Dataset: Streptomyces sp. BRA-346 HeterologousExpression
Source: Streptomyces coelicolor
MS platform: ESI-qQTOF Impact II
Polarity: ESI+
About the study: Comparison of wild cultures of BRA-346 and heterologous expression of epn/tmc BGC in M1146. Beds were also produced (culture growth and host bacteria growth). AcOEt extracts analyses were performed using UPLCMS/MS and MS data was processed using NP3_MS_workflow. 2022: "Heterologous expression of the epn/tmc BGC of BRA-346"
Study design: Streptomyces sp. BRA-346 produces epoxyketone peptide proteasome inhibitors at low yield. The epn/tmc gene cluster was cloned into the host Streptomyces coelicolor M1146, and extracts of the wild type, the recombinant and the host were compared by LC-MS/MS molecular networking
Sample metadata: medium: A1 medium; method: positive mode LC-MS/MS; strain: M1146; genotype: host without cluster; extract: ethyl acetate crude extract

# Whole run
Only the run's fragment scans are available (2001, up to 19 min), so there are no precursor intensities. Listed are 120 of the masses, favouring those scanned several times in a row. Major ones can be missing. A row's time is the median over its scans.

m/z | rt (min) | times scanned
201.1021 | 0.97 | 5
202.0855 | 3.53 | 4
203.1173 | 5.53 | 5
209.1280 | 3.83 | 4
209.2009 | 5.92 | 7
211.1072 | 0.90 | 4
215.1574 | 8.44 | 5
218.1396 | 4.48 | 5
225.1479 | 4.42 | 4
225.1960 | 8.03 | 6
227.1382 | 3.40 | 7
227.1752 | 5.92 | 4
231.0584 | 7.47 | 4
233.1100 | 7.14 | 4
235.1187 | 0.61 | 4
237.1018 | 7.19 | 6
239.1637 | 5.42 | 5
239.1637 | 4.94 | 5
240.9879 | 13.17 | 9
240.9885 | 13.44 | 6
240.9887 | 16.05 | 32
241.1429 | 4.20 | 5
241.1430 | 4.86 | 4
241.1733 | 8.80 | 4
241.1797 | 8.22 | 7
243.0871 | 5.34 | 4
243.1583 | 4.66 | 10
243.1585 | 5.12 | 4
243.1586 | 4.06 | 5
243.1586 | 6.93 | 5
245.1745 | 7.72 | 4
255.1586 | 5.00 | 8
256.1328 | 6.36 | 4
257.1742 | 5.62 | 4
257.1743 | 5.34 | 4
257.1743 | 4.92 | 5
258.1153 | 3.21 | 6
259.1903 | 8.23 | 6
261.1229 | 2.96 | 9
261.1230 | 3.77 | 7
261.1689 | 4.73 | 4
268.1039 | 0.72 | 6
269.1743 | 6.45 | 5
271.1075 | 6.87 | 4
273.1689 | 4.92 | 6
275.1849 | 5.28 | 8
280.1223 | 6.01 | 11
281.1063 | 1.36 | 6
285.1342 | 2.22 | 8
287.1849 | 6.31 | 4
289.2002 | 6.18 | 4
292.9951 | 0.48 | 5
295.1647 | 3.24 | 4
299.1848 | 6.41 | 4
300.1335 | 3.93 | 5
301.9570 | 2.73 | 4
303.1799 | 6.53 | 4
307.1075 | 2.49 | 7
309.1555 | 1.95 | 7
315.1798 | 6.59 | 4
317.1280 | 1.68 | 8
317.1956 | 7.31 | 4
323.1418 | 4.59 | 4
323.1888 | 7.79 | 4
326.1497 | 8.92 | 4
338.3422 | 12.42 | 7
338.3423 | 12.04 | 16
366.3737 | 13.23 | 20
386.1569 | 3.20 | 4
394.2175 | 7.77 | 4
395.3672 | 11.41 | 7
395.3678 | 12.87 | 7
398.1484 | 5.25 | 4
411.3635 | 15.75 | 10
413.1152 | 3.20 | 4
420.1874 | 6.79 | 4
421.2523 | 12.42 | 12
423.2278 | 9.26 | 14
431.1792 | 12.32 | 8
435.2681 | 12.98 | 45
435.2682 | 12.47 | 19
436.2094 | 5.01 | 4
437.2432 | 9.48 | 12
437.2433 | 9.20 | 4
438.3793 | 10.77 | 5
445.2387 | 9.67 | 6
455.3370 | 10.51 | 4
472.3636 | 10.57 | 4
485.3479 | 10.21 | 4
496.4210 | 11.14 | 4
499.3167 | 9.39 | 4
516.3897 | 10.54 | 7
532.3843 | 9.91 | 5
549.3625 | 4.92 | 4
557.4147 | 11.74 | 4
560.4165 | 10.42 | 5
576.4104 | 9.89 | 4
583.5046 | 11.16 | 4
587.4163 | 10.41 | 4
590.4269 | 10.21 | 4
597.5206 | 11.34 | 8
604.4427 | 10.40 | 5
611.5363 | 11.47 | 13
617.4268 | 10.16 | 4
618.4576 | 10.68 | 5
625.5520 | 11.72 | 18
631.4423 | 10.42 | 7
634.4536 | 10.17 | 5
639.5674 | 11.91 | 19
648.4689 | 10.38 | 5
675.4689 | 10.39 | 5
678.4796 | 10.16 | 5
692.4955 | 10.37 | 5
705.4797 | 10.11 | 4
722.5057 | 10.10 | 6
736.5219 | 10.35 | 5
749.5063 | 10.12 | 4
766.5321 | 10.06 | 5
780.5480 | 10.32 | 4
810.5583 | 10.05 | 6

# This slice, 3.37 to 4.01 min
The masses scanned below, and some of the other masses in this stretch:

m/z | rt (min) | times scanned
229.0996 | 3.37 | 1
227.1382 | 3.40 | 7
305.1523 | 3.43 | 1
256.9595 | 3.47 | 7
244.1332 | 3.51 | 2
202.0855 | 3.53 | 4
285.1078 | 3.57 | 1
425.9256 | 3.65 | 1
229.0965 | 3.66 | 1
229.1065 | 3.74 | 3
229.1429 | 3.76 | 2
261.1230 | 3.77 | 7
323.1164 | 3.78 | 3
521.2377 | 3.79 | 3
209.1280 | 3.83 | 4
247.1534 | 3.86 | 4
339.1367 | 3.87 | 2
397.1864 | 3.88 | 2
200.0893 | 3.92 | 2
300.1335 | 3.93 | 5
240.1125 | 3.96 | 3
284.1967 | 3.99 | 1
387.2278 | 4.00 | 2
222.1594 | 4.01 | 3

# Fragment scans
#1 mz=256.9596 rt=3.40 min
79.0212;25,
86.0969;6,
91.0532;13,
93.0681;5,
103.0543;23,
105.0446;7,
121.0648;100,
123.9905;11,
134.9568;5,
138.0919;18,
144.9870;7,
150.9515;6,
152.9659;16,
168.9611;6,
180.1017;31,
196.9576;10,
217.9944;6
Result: Not annotated.

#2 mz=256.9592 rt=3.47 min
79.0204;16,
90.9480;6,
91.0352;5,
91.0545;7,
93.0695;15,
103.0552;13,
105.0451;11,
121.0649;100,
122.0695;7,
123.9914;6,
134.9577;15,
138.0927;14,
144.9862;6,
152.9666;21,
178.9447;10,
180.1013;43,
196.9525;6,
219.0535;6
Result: Unassigned.

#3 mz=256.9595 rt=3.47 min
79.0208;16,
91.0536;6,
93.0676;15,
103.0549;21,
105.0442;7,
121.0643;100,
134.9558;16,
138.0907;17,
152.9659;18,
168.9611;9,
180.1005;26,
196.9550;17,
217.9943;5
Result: No confident match or formula.

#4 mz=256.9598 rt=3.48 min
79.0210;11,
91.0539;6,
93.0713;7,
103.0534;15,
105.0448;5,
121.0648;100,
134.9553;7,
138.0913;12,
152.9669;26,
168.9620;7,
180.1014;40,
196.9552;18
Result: No annotation.

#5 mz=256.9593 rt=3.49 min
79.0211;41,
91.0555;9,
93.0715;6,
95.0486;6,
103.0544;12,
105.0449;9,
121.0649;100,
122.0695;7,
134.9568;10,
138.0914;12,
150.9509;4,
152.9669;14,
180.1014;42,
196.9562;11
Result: Unassigned.

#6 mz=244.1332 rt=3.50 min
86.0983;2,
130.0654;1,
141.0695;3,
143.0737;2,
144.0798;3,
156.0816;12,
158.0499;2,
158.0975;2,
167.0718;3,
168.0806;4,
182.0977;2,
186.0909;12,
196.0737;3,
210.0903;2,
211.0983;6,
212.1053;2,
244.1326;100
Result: Small ions: 141.0695 C11H9+, 130.0654 C9H8N+.

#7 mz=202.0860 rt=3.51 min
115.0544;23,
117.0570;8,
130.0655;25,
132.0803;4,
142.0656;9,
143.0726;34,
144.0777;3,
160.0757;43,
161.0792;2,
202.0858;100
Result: Tentatively quinolin-4-ylmethyl acetate, CC(=O)OCc1ccnc2ccccc12 (C12H11NO2, [M+H]+). Estimated probability 0.68.
Peak assignments:
202.0858 precursor
160.0757 C10H10NO+ (loss of C2H2O)
143.0726 C10H9N+•
142.0656 C10H8N+ (loss of C2H4O2)
132.0803 C9H10N+ (loss of C3H2O2)
130.0655 C9H8N+ (loss of C3H4O2)
117.0570 C8H7N+•
115.0544 C9H7+ (loss of C3H5NO2)
Chance of each structure for C12H11NO2 [M+H]+:
0.68 quinolin-4-ylmethyl acetate, CC(=O)OCc1ccnc2ccccc12
0.32 none of these

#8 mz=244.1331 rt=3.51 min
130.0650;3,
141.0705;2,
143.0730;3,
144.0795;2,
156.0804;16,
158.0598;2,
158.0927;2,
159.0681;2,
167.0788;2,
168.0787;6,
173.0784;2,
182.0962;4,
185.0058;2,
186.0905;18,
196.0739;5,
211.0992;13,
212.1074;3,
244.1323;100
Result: Ion C15H18NO2+, likely [M+H]+ of C15H17NO2; structure open. Estimated probability 0.70.
Peak assignments:
244.1323 precursor
212.1074 C14H14NO+ (loss of CH4O)
211.0992 C14H13NO+•
186.0905 C12H12NO+ (loss of C3H6O)
182.0962 C13H12N+ (loss of C2H6O2)
159.0681 C10H9NO+•
158.0598 C10H8NO+ (loss of C5H10O)
156.0804 C11H10N+ (loss of C4H8O2)
143.0730 C10H9N+•
141.0705 C11H9+ (loss of C4H9NO2)
130.0650 C9H8N+ (loss of C6H10O2)

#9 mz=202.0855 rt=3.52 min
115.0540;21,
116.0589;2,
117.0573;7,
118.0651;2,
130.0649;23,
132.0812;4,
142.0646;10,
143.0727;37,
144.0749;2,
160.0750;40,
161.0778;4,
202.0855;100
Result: Tentatively quinolin-4-ylmethyl acetate, CC(=O)OCc1ccnc2ccccc12 (C12H11NO2, [M+H]+). Estimated probability 0.68.
Peak assignments:
202.0855 precursor
160.0750 C10H10NO+ (loss of C2H2O)
143.0727 C10H9N+•
142.0646 C10H8N+ (loss of C2H4O2)
132.0812 C9H10N+ (loss of C3H2O2)
130.0649 C9H8N+ (loss of C3H4O2)
118.0651 C8H8N+ (loss of C4H4O2)
117.0573 C8H7N+•
115.0540 C9H7+ (loss of C3H5NO2)
Chance of each structure for C12H11NO2 [M+H]+:
0.68 quinolin-4-ylmethyl acetate, CC(=O)OCc1ccnc2ccccc12
0.32 none of these

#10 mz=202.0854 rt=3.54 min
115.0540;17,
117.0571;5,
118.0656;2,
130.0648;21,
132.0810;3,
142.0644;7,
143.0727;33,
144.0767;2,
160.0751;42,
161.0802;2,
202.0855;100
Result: Tentatively quinolin-4-ylmethyl acetate, CC(=O)OCc1ccnc2ccccc12 (C12H11NO2, [M+H]+). Estimated probability 0.68.
Peak assignments:
202.0855 precursor
160.0751 C10H10NO+ (loss of C2H2O)
143.0727 C10H9N+•
142.0644 C10H8N+ (loss of C2H4O2)
132.0810 C9H10N+ (loss of C3H2O2)
130.0648 C9H8N+ (loss of C3H4O2)
118.0656 C8H8N+ (loss of C4H4O2)
115.0540 C9H7+ (loss of C3H5NO2)
Chance of each structure for C12H11NO2 [M+H]+:
0.68 quinolin-4-ylmethyl acetate, CC(=O)OCc1ccnc2ccccc12
0.32 none of these

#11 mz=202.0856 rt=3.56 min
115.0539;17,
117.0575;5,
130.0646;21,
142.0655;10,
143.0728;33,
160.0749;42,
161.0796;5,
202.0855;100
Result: Tentatively quinolin-4-ylmethyl acetate, CC(=O)OCc1ccnc2ccccc12 (C12H11NO2, [M+H]+). Estimated probability 0.68.
Peak assignments:
202.0855 precursor
160.0749 C10H10NO+ (loss of C2H2O)
143.0728 C10H9N+•
142.0655 C10H8N+ (loss of C2H4O2)
130.0646 C9H8N+ (loss of C3H4O2)
115.0539 C9H7+ (loss of C3H5NO2)
Chance of each structure for C12H11NO2 [M+H]+:
0.68 quinolin-4-ylmethyl acetate, CC(=O)OCc1ccnc2ccccc12
0.32 none of these

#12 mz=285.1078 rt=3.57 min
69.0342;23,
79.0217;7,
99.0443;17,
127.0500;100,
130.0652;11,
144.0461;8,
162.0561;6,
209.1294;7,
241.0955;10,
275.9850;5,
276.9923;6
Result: Tentatively 3'-O-Acetylthymidine, CC(=O)OC1CC(n2cc(C)c(=O)[nH]c2=O)OC1CO (C12H16N2O6, [M+H]+). Estimated probability 0.57.
Peak assignments:
241.0955 C11H15NO5+•
130.0652 C9H8N+ (loss of C3H9NO6)
127.0500 C5H7N2O2+ (loss of C7H10O4)
99.0443 C5H7O2+ (loss of C7H10N2O4)
69.0342 C4H5O+
Chance of each structure for C12H16N2O6 [M+H]+:
0.57 3'-O-Acetylthymidine, CC(=O)OC1CC(n2cc(C)c(=O)[nH]c2=O)OC1CO
0.06 Cc1cn(C2CC(CC(=O)O)C(CO)O2)c(=O)[nH]c1=O
0.03 Cc1cn(C2OC3(CO)C(C)OC2C3O)c(=O)[nH]c1=O
0.34 none of these

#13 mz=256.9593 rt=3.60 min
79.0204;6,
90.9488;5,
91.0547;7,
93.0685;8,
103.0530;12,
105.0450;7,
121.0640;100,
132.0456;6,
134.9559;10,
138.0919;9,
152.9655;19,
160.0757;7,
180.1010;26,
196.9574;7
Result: Unknown.

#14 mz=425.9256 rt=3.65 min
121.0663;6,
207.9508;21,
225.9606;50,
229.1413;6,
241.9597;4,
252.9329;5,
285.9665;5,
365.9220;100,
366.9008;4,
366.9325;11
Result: Reads as inorganic or metal-containing ion. Estimated probability 0.80.

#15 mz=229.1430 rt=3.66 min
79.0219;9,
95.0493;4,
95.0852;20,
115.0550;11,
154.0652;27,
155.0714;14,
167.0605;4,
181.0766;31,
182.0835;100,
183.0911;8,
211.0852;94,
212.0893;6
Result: The ion is C12H21O4+. This scan alone may not settle the call. Some main peaks are unassigned, so the spectrum may be mixed.

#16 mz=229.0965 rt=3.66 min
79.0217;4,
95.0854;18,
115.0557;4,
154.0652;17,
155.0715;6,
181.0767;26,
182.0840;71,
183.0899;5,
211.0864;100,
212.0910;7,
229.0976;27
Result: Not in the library, but it fragments like Velnacrine (Nc1c2c(nc3ccccc13)CCCC2O) offset by +13.9793 = +O -H2. Formula C13H12N2O2, [M+H]+. The link is tentative.
Peak assignments:
229.0976 precursor
211.0864 C13H11N2O+ (loss of H2O)
182.0840 C12H10N2+•
181.0767 C12H9N2+ (loss of CH4O2)
154.0652 C11H8N+ (loss of C2H5NO2)

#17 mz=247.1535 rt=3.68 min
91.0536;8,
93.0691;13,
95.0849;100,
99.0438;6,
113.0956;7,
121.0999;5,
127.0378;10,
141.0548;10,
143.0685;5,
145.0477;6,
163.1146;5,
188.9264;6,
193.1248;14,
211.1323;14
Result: Neutral losses: 2 H2O to 211.1323. Small ions: 99.0438 C5H7O2+, 95.0849 C7H11+. Formula candidates: C12H23O5+, score 0.48.

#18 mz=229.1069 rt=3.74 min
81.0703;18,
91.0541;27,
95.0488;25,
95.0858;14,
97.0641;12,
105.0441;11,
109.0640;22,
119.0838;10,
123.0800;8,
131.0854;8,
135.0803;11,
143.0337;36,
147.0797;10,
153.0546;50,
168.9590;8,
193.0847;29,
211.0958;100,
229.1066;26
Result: Ion C11H17O5+, likely [M+H]+ of C11H16O5; structure open. Estimated probability 0.96.
Peak assignments:
229.1066 precursor
211.0958 C11H15O4+ (loss of H2O)
153.0546 C8H9O3+ (loss of C3H8O2)
147.0797 C10H11O+
143.0337 C6H7O4+ (loss of C5H10O)
135.0803 C9H11O+ (loss of C2H6O4)
131.0854 C10H11+
123.0800 C8H11O+ (loss of C3H6O4)
109.0640 C7H9O+ (loss of C4H8O4)
97.0641 C6H9O+ (loss of C5H8O4)
95.0858 C7H11+ (loss of C4H6O5)
95.0488 C6H7O+ (loss of C5H10O4)
91.0541 C7H7+ (loss of C4H10O5)
81.0703 C6H9+ (loss of C5H8O5)

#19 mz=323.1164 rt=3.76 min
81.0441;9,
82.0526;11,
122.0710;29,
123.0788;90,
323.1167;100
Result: The ion is C14H19N4O3S+. Estimated probability 0.92. Likely class: Diazines.
Peak assignments:
323.1167 precursor
123.0788 C6H9N3+•
122.0710 C6H8N3+
81.0441 C4H5N2+
Chance of each structure:
0.25 Cc1ncc(C[n+]2csc(CCOC(=O)CO)c2C)c(N)n1 as [M]+
0.04 CC(=O)OCCc1sc(=O)n(Cc2cnc(C)nc2N)c1C as [M+H]+ (in silico)
0.71 none of these

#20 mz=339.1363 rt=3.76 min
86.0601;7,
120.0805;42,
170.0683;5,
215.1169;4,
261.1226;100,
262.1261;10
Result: Small ions: 120.0805 C8H10N+, 86.0601 C4H8NO+. Formula candidates: C16H23N2O4S+, score 0.29.

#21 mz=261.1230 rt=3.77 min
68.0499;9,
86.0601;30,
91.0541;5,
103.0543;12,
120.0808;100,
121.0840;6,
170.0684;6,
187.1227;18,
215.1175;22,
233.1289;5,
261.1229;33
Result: Formula C14H16N2O3, ion [M+H]+. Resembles cyclo(-L-Phe-D-6-Hyp) (O=C1C(Cc2ccccc2)NC(=O)C2(O)CCCN12) but not peak for peak; possibly an isomer. Ambiguous: cyclo(Phe-4-Hyp) (O=C1NC(Cc2ccccc2)C(=O)N2CC(O)CC12) fits too. (Carboxylic acids and derivatives).
Peak assignments:
261.1229 precursor
215.1175 C13H15N2O+ (loss of CH2O2)
187.1227 C12H15N2+ (loss of C2H2O3)
120.0808 C8H10N+ (loss of C6H7NO3)
103.0543 C8H7+ (loss of C6H10N2O3)
91.0541 C7H7+ (loss of C7H10N2O3)
86.0601 C4H8NO+ (loss of C10H9NO2)
68.0499 C4H6N+ (loss of C10H11NO3)

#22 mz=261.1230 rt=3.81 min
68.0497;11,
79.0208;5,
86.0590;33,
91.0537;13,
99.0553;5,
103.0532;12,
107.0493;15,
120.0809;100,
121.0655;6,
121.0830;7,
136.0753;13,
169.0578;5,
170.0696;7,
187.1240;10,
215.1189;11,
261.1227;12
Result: Tentatively cyclo(Phe-4-Hyp), O=C1C(Cc2ccccc2)N=C(O)C2CC(O)CN12 (C14H16N2O3, [M+H]+). Estimated probability 0.50. Likely class: Carboxylic acids and derivatives.
Peak assignments:
261.1227 precursor
215.1189 C13H15N2O+ (loss of CH2O2)
136.0753 C8H10NO+ (loss of C6H7NO2)
121.0655 C8H9O+ (loss of C6H8N2O2)
120.0809 C8H10N+ (loss of C6H7NO3)
107.0493 C7H7O+ (loss of C7H10N2O2)
103.0532 C8H7+ (loss of C6H10N2O3)
99.0553 C4H7N2O+ (loss of C10H10O2)
91.0537 C7H7+ (loss of C7H10N2O3)
68.0497 C4H6N+ (loss of C10H11NO3)
Chance of each structure for C14H16N2O3 [M+H]+:
0.50 cyclo(Phe-4-Hyp), O=C1C(Cc2ccccc2)N=C(O)C2CC(O)CN12
0.16 cyclo(-L-Phe-D-6-Hyp), O=C1C(Cc2ccccc2)N=C(O)C2(O)CCCN12
0.04 3S-hydroxylcyclo(S-Pro-S-Phe), O=C1NC(Cc2ccccc2)C(=O)N2C(O)CCC12
0.03 O=C1NC(Cc2ccccc2)C(=O)N2CCC(O)C12
0.27 none of these

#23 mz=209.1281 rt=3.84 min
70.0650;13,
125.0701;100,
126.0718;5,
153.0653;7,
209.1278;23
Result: Best ion formula, uncertain: C11H17N2O2+. The call may need more than this one scan. Estimated probability 0.82.
Peak assignments:
209.1278 precursor
153.0653 C7H9N2O2+ (loss of C4H8)
125.0701 C6H9N2O+ (loss of C5H8O)
70.0650 C4H8N+ (loss of C7H9NO2)

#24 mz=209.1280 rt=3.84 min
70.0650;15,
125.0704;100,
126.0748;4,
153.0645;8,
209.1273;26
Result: The ion is C11H17N2O2+. Estimated probability 0.97.
Peak assignments:
209.1273 precursor
125.0704 C6H9N2O+ (loss of C5H8O)
70.0650 C4H8N+ (loss of C7H9NO2)

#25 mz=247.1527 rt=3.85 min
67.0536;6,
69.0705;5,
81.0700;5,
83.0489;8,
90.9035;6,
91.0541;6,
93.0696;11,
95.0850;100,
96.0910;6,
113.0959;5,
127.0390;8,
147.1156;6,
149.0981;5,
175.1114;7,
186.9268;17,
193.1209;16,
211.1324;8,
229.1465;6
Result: Ion C12H23O5+, likely [M+H]+ of C12H22O5; structure open. Estimated probability 0.85.
Peak assignments:
211.1324 C12H19O3+ (loss of 2 H2O)
175.1114 C12H15O+
127.0390 C6H7O3+
113.0959 C7H13O+ (loss of C5H10O4)
95.0850 C7H11+ (loss of C5H12O5)
93.0696 C7H9+
91.0541 C7H7+
83.0489 C5H7O+ (loss of C7H16O4)
81.0700 C6H9+ (loss of C6H14O5)
69.0705 C5H9+ (loss of C7H14O5)
67.0536 C5H7+ (loss of C7H16O5)

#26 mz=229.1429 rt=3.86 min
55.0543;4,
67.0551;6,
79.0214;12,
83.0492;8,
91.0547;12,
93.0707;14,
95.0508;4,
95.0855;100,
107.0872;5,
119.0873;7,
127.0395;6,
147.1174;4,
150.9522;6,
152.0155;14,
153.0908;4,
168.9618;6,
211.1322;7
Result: The ion is C12H21O4+. Estimated probability 0.93.
Peak assignments:
211.1322 C12H19O3+ (loss of H2O)
153.0908 C9H13O2+ (loss of C3H8O2)
147.1174 C11H15+
127.0395 C6H7O3+ (loss of C6H14O)
95.0855 C7H11+ (loss of C5H10O4)
93.0707 C7H9+ (loss of C5H12O4)
91.0547 C7H7+
83.0492 C5H7O+ (loss of C7H14O3)
67.0551 C5H7+ (loss of C7H14O4)
55.0543 C4H7+ (loss of C8H14O4)

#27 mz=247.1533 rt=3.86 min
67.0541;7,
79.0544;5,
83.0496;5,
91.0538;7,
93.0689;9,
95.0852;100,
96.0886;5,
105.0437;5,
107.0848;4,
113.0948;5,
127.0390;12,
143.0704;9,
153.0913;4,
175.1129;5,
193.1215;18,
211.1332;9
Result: Ion C12H23O5+, likely [M+H]+ of C12H22O5; structure open. Estimated probability 0.84.
Peak assignments:
211.1332 C12H19O3+ (loss of 2 H2O)
193.1215 C12H17O2+ (loss of 3 H2O)
153.0913 C9H13O2+
143.0704 C7H11O3+ (loss of C5H12O2)
127.0390 C6H7O3+
107.0848 C8H11+
95.0852 C7H11+ (loss of C5H12O5)
93.0689 C7H9+
91.0538 C7H7+
83.0496 C5H7O+ (loss of C7H16O4)
79.0544 C6H7+
67.0541 C5H7+ (loss of C7H16O5)

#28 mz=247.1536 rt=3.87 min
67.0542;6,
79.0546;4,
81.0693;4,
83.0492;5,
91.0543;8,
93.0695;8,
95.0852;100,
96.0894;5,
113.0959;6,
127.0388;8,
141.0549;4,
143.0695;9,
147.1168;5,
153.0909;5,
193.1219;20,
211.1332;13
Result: Ion C12H23O5+, likely [M+H]+ of C12H22O5; structure open. Estimated probability 0.84.
Peak assignments:
211.1332 C12H19O3+ (loss of 2 H2O)
193.1219 C12H17O2+ (loss of 3 H2O)
153.0909 C9H13O2+
147.1168 C11H15+
143.0695 C7H11O3+ (loss of C5H12O2)
127.0388 C6H7O3+
113.0959 C7H13O+ (loss of C5H10O4)
95.0852 C7H11+ (loss of C5H12O5)
93.0695 C7H9+
91.0543 C7H7+
83.0492 C5H7O+ (loss of C7H16O4)
81.0693 C6H9+ (loss of C6H14O5)
79.0546 C6H7+
67.0542 C5H7+ (loss of C7H16O5)

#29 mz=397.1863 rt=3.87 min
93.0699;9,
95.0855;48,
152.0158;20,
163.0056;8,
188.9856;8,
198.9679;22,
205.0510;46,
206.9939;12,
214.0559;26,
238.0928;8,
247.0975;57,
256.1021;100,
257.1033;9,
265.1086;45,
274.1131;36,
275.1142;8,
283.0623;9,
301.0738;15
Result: Small ions: 95.0855 C7H11+, 93.0699 C7H9+.

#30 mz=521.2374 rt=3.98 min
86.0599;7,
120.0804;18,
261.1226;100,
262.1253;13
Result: This mass peaks at the same time as that of scan 21, and together they fit one molecule, C14H16N2O3, as [M+H]+ there and [2M+H]+ here. The ion is then C28H33N4O6+.
Peak assignments:
261.1226 C14H17N2O3+
120.0804 C8H10N+
86.0599 C4H8NO+

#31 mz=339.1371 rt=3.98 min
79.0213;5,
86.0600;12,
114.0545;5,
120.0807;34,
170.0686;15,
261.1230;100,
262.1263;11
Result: Formula candidates: C16H23N2O4S+, score 0.75. If right, neutral C16H22N2O4S, [M+H]+. Under C16H23N2O4S+: fragments: 261.1230 C14H17N2O3+, 120.0807 C8H10N+, 114.0545 C5H8NO2+, 86.0600 C4H8NO+, 79.0213 C2H7OS+.

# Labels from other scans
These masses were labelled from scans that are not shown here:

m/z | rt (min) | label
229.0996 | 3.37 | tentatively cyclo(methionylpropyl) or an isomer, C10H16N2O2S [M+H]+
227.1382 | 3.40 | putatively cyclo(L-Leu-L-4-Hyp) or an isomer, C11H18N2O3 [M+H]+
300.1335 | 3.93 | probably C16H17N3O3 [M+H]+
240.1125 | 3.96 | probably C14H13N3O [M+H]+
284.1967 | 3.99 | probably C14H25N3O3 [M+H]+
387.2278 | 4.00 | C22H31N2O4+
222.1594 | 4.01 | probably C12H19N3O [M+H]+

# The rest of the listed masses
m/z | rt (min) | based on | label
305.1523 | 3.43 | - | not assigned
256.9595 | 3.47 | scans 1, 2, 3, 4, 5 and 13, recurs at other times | not assigned (perhaps background, or a peak's tail)
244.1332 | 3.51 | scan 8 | probably C15H17NO2 [M+H]+
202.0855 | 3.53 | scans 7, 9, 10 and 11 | tentatively quinolin-4-ylmethyl acetate, C12H11NO2 [M+H]+
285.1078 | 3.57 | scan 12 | tentatively 3'-O-Acetylthymidine, C12H16N2O6 [M+H]+
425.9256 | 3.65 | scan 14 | probably an inorganic or metal-containing ion
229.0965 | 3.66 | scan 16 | probably C13H12N2O2 [M+H]+
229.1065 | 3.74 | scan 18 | probably C11H16O5 [M+H]+
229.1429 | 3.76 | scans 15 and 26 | probably C12H21O4+ (the spectrum may be mixed)
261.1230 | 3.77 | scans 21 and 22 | tentatively cyclo(-L-Phe-D-6-Hyp) or an isomer, C14H16N2O3 [M+H]+
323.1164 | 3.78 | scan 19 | C14H19N4O3S+
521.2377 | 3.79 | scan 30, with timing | probably [2M+H]+ of the molecule that gives 261.1230 (tentatively cyclo(-L-Phe-D-6-Hyp) or an isomer)
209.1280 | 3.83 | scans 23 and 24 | tentatively C11H17N2O2+
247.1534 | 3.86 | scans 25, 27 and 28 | probably C12H22O5 [M+H]+
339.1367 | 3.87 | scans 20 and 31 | not assigned
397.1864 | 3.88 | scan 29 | not assigned
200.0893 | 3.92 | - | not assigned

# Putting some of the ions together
- At 3.77 min, 2 masses probably come from one molecule, tentatively cyclo(-L-Phe-D-6-Hyp) or an isomer (C14H16N2O3): 261.1230 [M+H]+ and 521.2377 [2M+H]+.